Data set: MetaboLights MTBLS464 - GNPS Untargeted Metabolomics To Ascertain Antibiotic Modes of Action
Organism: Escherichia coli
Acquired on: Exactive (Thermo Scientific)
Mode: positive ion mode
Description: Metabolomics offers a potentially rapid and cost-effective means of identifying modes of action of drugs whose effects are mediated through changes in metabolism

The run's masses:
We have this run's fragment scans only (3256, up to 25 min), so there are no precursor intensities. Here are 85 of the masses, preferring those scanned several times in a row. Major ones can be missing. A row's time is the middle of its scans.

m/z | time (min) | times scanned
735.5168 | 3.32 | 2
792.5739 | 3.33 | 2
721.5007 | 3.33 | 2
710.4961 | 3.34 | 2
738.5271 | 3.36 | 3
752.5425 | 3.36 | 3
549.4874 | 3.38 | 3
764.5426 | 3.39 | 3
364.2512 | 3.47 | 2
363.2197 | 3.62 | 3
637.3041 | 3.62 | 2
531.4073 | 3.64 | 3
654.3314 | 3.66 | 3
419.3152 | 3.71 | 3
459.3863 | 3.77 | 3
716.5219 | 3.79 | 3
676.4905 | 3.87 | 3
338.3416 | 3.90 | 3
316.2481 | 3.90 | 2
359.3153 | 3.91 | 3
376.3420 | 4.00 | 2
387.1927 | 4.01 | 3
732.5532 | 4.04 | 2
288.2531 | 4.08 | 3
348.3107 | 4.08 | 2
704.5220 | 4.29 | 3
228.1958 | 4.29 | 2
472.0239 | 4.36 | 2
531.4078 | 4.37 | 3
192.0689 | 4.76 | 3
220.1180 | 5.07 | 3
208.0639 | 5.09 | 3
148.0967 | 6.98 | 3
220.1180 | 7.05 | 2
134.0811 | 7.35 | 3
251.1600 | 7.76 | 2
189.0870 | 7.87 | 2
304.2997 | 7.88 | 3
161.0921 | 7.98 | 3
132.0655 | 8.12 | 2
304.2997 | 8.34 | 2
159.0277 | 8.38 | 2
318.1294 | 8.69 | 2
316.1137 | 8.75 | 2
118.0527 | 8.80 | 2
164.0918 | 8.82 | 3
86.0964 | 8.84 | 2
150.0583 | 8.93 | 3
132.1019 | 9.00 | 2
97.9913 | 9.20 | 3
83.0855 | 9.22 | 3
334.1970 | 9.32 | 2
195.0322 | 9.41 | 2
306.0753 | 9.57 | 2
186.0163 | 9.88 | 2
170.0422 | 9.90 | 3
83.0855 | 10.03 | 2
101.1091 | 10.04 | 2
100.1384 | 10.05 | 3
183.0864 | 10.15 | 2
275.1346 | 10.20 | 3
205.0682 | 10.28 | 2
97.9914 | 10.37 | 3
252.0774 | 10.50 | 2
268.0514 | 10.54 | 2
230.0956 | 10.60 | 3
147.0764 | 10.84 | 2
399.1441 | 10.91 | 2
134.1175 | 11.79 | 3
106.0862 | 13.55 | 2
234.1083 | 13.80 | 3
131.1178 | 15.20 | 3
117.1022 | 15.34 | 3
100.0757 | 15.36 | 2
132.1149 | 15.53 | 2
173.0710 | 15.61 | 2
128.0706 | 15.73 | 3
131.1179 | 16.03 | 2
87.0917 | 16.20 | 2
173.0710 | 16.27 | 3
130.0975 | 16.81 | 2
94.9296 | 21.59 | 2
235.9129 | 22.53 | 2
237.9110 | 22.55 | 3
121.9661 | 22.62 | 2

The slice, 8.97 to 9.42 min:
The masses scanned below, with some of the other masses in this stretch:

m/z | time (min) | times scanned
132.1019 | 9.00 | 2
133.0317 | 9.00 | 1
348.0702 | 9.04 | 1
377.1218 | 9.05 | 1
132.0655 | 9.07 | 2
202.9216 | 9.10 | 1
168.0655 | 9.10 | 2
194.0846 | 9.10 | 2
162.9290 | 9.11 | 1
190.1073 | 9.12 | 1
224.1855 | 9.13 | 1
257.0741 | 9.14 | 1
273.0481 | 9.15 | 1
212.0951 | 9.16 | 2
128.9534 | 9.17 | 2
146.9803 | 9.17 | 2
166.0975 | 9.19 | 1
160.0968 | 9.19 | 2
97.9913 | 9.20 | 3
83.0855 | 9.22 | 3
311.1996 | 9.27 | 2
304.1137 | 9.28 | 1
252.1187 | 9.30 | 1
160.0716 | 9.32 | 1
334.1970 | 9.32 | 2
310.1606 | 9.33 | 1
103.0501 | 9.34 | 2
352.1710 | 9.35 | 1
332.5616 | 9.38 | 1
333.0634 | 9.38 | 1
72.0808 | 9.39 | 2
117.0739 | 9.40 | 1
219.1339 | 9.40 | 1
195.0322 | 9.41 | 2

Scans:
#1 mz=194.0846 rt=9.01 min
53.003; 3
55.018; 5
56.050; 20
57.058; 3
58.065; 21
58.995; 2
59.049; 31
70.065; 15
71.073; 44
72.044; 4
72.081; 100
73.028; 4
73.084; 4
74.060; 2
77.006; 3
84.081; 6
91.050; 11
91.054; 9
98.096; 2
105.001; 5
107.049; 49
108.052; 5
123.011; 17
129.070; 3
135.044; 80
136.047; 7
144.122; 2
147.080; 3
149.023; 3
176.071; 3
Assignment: Tentative composition C7H16NO3S+.
Assigned peaks:
m/z 123.011 C3H7O3S+ loss of C4H9N
m/z 107.049 C7H7O+
m/z 105.001 C3H5O2S+ loss of C4H11NO
m/z 91.054 C7H7+
m/z 84.081 C5H10N+ loss of C2H6O3S
m/z 73.028 C3H5O2+ loss of C4H11NOS
m/z 72.081 C4H10N+ loss of C3H6O3S
m/z 70.065 C4H8N+ loss of C3H8O3S
m/z 59.049 C3H7O+ loss of C4H9NO2S
m/z 58.065 C3H8N+ loss of C4H8O3S
m/z 56.050 C3H6N+ loss of C4H10O3S
m/z 55.018 C3H3O+

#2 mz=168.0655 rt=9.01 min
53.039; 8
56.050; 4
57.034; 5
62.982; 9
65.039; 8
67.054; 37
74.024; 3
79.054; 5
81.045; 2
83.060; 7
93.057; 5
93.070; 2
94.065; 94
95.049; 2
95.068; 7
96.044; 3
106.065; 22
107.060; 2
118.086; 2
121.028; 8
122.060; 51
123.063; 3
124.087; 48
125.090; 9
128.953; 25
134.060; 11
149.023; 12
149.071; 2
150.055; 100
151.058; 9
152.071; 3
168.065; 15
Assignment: Formula C8H9NO3, ion [M+H]+. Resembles Pyridoxal (Cc1ncc(CO)c(C=O)c1O) but not peak for peak; possibly an isomer.
Assigned peaks:
m/z 168.065 C8H10NO3+ (precursor)
m/z 150.055 C8H8NO2+ loss of H2O
m/z 122.060 C7H8NO+ loss of CH2O2
m/z 106.065 C7H8N+ loss of CH2O3
m/z 95.049 C6H7O+ loss of C2H3NO2
m/z 94.065 C6H8N+ loss of C2H2O3
m/z 79.054 C6H7+ loss of C2H3NO3
m/z 67.054 C5H7+ loss of C3H3NO3
m/z 65.039 C5H5+ loss of C3H5NO3

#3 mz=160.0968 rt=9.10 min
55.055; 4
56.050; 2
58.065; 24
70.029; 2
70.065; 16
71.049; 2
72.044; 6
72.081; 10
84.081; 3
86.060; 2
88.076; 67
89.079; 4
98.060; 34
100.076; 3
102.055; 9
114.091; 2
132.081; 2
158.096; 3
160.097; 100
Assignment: Likely formula C7H13NO3 ([M+H]+, ion C7H14NO3+).
Assigned peaks:
m/z 160.097 C7H14NO3+ (precursor)
m/z 102.055 C4H8NO2+ loss of C3H6O
m/z 100.076 C5H10NO+ loss of C2H4O2
m/z 98.060 C5H8NO+ loss of C2H6O2
m/z 88.076 C4H10NO+ loss of C3H4O2
m/z 84.081 C5H10N+ loss of C2H4O3
m/z 72.081 C4H10N+ loss of C3H4O3
m/z 72.044 C3H6NO+ loss of C4H8O2
m/z 70.065 C4H8N+ loss of C3H6O3
m/z 58.065 C3H8N+ loss of C4H6O3
m/z 55.055 C4H7+ loss of C3H7NO3

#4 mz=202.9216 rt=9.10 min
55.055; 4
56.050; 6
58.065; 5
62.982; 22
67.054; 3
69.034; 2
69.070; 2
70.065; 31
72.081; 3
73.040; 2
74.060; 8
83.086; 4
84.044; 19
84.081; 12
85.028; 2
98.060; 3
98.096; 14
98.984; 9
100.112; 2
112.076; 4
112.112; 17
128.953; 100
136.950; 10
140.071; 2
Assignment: No confident formula. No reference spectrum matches.

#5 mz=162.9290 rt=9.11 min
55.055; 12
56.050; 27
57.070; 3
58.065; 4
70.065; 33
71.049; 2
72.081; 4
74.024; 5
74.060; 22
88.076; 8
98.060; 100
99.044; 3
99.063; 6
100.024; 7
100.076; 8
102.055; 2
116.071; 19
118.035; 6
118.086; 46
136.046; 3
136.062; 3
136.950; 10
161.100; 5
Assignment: No confident formula. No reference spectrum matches.

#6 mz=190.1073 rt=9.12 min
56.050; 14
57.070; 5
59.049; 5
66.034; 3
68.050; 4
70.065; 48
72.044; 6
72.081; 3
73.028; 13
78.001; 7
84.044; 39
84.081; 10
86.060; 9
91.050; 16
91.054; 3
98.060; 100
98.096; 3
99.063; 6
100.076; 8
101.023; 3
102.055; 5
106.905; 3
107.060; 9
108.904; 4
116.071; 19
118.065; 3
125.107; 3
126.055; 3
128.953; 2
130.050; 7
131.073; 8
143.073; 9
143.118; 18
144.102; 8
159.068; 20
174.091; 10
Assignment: Composition C8H16NO4+; not identified further. Likely class: Carboxylic acids and derivatives.
Assigned peaks:
m/z 144.102 C7H14NO2+ loss of CH2O2
m/z 130.050 C5H8NO3+ loss of C3H8O
m/z 116.071 C5H10NO2+ loss of C3H6O2
m/z 102.055 C4H8NO2+ loss of C4H8O2
m/z 100.076 C5H10NO+ loss of C3H6O3
m/z 98.060 C5H8NO+ loss of C3H8O3
m/z 86.060 C4H8NO+ loss of C4H8O3
m/z 84.081 C5H10N+ loss of C3H6O4
m/z 84.044 C4H6NO+ loss of C4H10O3
m/z 73.028 C3H5O2+ loss of C5H11NO2
m/z 72.044 C3H6NO+ loss of C5H10O3
m/z 70.065 C4H8N+ loss of C4H8O4
m/z 68.050 C4H6N+ loss of C4H10O4
m/z 59.049 C3H7O+ loss of C5H9NO3
m/z 57.070 C4H9+ loss of C4H7NO4
m/z 56.050 C3H6N+ loss of C5H10O4

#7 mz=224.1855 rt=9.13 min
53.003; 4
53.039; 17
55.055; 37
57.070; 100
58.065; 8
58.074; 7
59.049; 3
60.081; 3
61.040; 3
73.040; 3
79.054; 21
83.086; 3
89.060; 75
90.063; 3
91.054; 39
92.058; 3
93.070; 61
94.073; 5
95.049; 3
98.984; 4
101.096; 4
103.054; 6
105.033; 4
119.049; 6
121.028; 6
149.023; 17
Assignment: Best structure, with high confidence: Triethylene glycol monobutyl ether, CCCCOCCOCCOCCO (C10H22O4, [M+NH4]+).
Assigned peaks:
m/z 93.070 C7H9+
m/z 91.054 C7H7+
m/z 89.060 C4H9O2+
m/z 79.054 C6H7+
m/z 57.070 C4H9+
m/z 55.055 C4H7+
m/z 53.039 C4H5+
Chance of each structure for C10H22O4 [M+NH4]+:
Triethylene glycol monobutyl ether, CCCCOCCOCCOCCO, p=96%
something else, p=4%

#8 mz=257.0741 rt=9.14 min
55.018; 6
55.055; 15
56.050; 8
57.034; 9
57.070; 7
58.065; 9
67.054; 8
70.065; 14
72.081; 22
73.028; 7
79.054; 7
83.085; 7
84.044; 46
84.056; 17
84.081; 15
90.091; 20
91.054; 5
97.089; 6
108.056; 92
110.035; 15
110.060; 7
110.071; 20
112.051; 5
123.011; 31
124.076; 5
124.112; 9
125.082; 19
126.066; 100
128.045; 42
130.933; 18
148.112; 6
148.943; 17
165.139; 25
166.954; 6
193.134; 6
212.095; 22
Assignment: Small ions: 126.066 C5H8N3O+, 125.082 C5H9N4+, 112.051 C4H6N3O+, 110.071 C5H8N3+, 110.035 C4H4N3O+, 108.056 C5H6N3+, 91.054 C7H7+, 90.091 C4H12NO+, 84.056 C3H6N3+, 84.044 C4H6NO+, 79.054 C6H7+, 73.028 C3H5O2+, 72.081 C4H10N+, 70.065 C4H8N+, 67.054 C5H7+, 58.065 C3H8N+, 57.070 C4H9+, 57.034 C3H5O+, 56.050 C3H6N+, 55.055 C4H7+, 55.018 C3H3O+. Possible markers: 110.071 (histidine immonium), 84.044 (glutamate or glutamine fragment). No confident formula. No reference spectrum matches.

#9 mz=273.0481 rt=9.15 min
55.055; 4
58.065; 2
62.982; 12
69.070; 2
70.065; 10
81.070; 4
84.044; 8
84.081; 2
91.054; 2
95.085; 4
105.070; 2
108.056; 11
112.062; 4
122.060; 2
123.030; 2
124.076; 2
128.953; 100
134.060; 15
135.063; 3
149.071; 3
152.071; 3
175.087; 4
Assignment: Small ions: 108.056 C5H6N3+, 84.044 C4H6NO+, 70.065 C4H8N+. No confident formula. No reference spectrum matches.

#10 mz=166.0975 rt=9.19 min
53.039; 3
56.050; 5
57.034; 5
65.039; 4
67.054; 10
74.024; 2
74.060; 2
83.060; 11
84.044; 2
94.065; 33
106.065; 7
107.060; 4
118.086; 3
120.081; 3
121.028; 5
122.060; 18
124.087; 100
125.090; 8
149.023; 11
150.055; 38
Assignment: Likely formula C8H11N3O ([M+H]+, ion C8H12N3O+).
Assigned peaks:
m/z 124.087 C6H10N3+ loss of C2H2O
m/z 122.060 C7H8NO+ loss of CH4N2
m/z 107.060 C6H7N2+ loss of C2H5NO
m/z 106.065 C7H8N+ loss of CH4N2O
m/z 94.065 C6H8N+ loss of C2H4N2O
m/z 83.060 C4H7N2+ loss of C4H5NO
m/z 67.054 C5H7+ loss of C3H5N3O
m/z 57.034 C3H5O+ loss of C5H7N3
m/z 56.050 C3H6N+ loss of C5H6N2O

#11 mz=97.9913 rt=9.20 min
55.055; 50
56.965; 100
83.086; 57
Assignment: No confident formula. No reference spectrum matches.

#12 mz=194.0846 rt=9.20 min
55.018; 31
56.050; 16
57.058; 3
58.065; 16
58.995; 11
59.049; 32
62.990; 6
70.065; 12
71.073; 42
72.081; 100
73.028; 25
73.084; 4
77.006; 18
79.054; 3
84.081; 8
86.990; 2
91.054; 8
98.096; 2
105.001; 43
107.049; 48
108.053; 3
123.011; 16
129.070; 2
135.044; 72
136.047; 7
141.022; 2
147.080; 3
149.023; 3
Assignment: Tentative composition C7H16NO3S+.
Assigned peaks:
m/z 123.011 C3H7O3S+ loss of C4H9N
m/z 107.049 C7H7O+
m/z 105.001 C3H5O2S+ loss of C4H11NO
m/z 91.054 C7H7+
m/z 84.081 C5H10N+ loss of C2H6O3S
m/z 77.006 C2H5OS+ loss of C5H11NO2
m/z 73.028 C3H5O2+ loss of C4H11NOS
m/z 72.081 C4H10N+ loss of C3H6O3S
m/z 70.065 C4H8N+ loss of C3H8O3S
m/z 62.990 CH3OS+ loss of C6H13NO2
m/z 59.049 C3H7O+ loss of C4H9NO2S
m/z 58.995 C2H3S+ loss of C5H13NO3
m/z 58.065 C3H8N+ loss of C4H8O3S
m/z 56.050 C3H6N+ loss of C4H10O3S
m/z 55.018 C3H3O+

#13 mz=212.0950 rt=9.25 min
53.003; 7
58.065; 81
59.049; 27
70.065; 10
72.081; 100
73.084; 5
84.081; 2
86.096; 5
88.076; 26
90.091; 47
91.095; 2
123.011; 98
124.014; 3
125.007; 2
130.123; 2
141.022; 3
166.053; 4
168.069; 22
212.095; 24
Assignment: Composition C7H18NO4S+; not identified further. Likely class: Organic sulfonic acids and derivatives.
Assigned peaks:
m/z 212.095 C7H18NO4S+ (precursor)
m/z 168.069 C5H14NO3S+ loss of C2H4O
m/z 123.011 C3H7O3S+ loss of C4H11NO
m/z 90.091 C4H12NO+ loss of C3H6O3S
m/z 88.076 C4H10NO+ loss of C3H8O3S
m/z 86.096 C5H12N+ loss of C2H6O4S
m/z 72.081 C4H10N+ loss of C3H8O4S
m/z 70.065 C4H8N+
m/z 59.049 C3H7O+ loss of C4H11NO3S
m/z 58.065 C3H8N+ loss of C4H10O4S
m/z 53.003 C3HO+

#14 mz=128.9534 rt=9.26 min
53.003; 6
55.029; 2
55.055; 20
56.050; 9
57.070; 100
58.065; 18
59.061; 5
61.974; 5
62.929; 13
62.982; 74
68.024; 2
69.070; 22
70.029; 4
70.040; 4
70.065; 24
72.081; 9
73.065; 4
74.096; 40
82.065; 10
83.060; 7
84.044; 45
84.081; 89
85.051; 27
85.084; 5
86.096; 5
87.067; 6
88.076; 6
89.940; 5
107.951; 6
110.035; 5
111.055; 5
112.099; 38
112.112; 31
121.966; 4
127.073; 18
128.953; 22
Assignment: No confident formula. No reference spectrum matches.

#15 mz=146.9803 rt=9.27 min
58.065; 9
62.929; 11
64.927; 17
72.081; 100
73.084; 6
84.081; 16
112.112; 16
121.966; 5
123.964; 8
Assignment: No confident formula. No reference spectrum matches.

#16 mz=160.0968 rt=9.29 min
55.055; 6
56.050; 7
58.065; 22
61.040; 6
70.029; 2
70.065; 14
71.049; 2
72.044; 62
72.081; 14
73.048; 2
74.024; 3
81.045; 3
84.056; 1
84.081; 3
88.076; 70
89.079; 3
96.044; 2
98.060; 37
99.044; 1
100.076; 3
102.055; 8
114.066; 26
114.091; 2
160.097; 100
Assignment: Likely formula C7H13NO3 ([M+H]+, ion C7H14NO3+).
Assigned peaks:
m/z 160.097 C7H14NO3+ (precursor)
m/z 102.055 C4H8NO2+ loss of C3H6O
m/z 100.076 C5H10NO+ loss of C2H4O2
m/z 98.060 C5H8NO+ loss of C2H6O2
m/z 88.076 C4H10NO+ loss of C3H4O2
m/z 74.024 C2H4NO2+ loss of C5H10O
m/z 72.081 C4H10N+ loss of C3H4O3
m/z 72.044 C3H6NO+ loss of C4H8O2
m/z 70.065 C4H8N+ loss of C3H6O3
m/z 58.065 C3H8N+ loss of C4H6O3
m/z 56.050 C3H6N+ loss of C4H8O3
m/z 55.055 C4H7+ loss of C3H7NO3

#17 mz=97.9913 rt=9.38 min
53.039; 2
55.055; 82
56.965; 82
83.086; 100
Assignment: No confident formula. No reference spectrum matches.

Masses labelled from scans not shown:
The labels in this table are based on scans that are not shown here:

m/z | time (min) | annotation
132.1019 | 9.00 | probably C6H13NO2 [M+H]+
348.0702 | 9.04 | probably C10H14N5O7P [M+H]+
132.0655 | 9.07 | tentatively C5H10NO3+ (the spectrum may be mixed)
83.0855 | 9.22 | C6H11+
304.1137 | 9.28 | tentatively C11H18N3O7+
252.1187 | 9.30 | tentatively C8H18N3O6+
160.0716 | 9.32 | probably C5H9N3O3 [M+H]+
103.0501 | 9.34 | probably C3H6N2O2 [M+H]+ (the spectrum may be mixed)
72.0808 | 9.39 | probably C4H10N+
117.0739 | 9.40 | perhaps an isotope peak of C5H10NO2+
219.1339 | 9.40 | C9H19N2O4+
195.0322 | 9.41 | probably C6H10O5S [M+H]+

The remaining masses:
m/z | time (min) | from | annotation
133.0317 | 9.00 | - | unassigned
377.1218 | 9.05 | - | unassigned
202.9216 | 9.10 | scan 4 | unassigned
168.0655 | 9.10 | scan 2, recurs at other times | tentatively Pyridoxal or an isomer, C8H9NO3 [M+H]+ (perhaps background, or a peak's tail)
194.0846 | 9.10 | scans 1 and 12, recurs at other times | tentatively C7H16NO3S+ (perhaps background, or a peak's tail)
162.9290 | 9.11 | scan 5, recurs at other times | unassigned (perhaps background, or a peak's tail)
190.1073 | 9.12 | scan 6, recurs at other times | C8H16NO4+ (perhaps background, or a peak's tail)
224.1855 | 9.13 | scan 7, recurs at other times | Triethylene glycol monobutyl ether, C10H22O4 [M+NH4]+, usually a lab contaminant (perhaps background, or a peak's tail)
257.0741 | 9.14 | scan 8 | unassigned
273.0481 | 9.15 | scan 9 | unassigned
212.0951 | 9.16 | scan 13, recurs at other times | C7H18NO4S+ (perhaps background, or a peak's tail)
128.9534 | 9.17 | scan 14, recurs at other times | unassigned (perhaps background, or a peak's tail)
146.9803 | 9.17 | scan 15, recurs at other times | unassigned (perhaps background, or a peak's tail)
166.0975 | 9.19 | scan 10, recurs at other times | probably C8H11N3O [M+H]+ (perhaps background, or a peak's tail)
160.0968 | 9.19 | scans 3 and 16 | probably C7H13NO3 [M+H]+
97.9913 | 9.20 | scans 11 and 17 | unassigned
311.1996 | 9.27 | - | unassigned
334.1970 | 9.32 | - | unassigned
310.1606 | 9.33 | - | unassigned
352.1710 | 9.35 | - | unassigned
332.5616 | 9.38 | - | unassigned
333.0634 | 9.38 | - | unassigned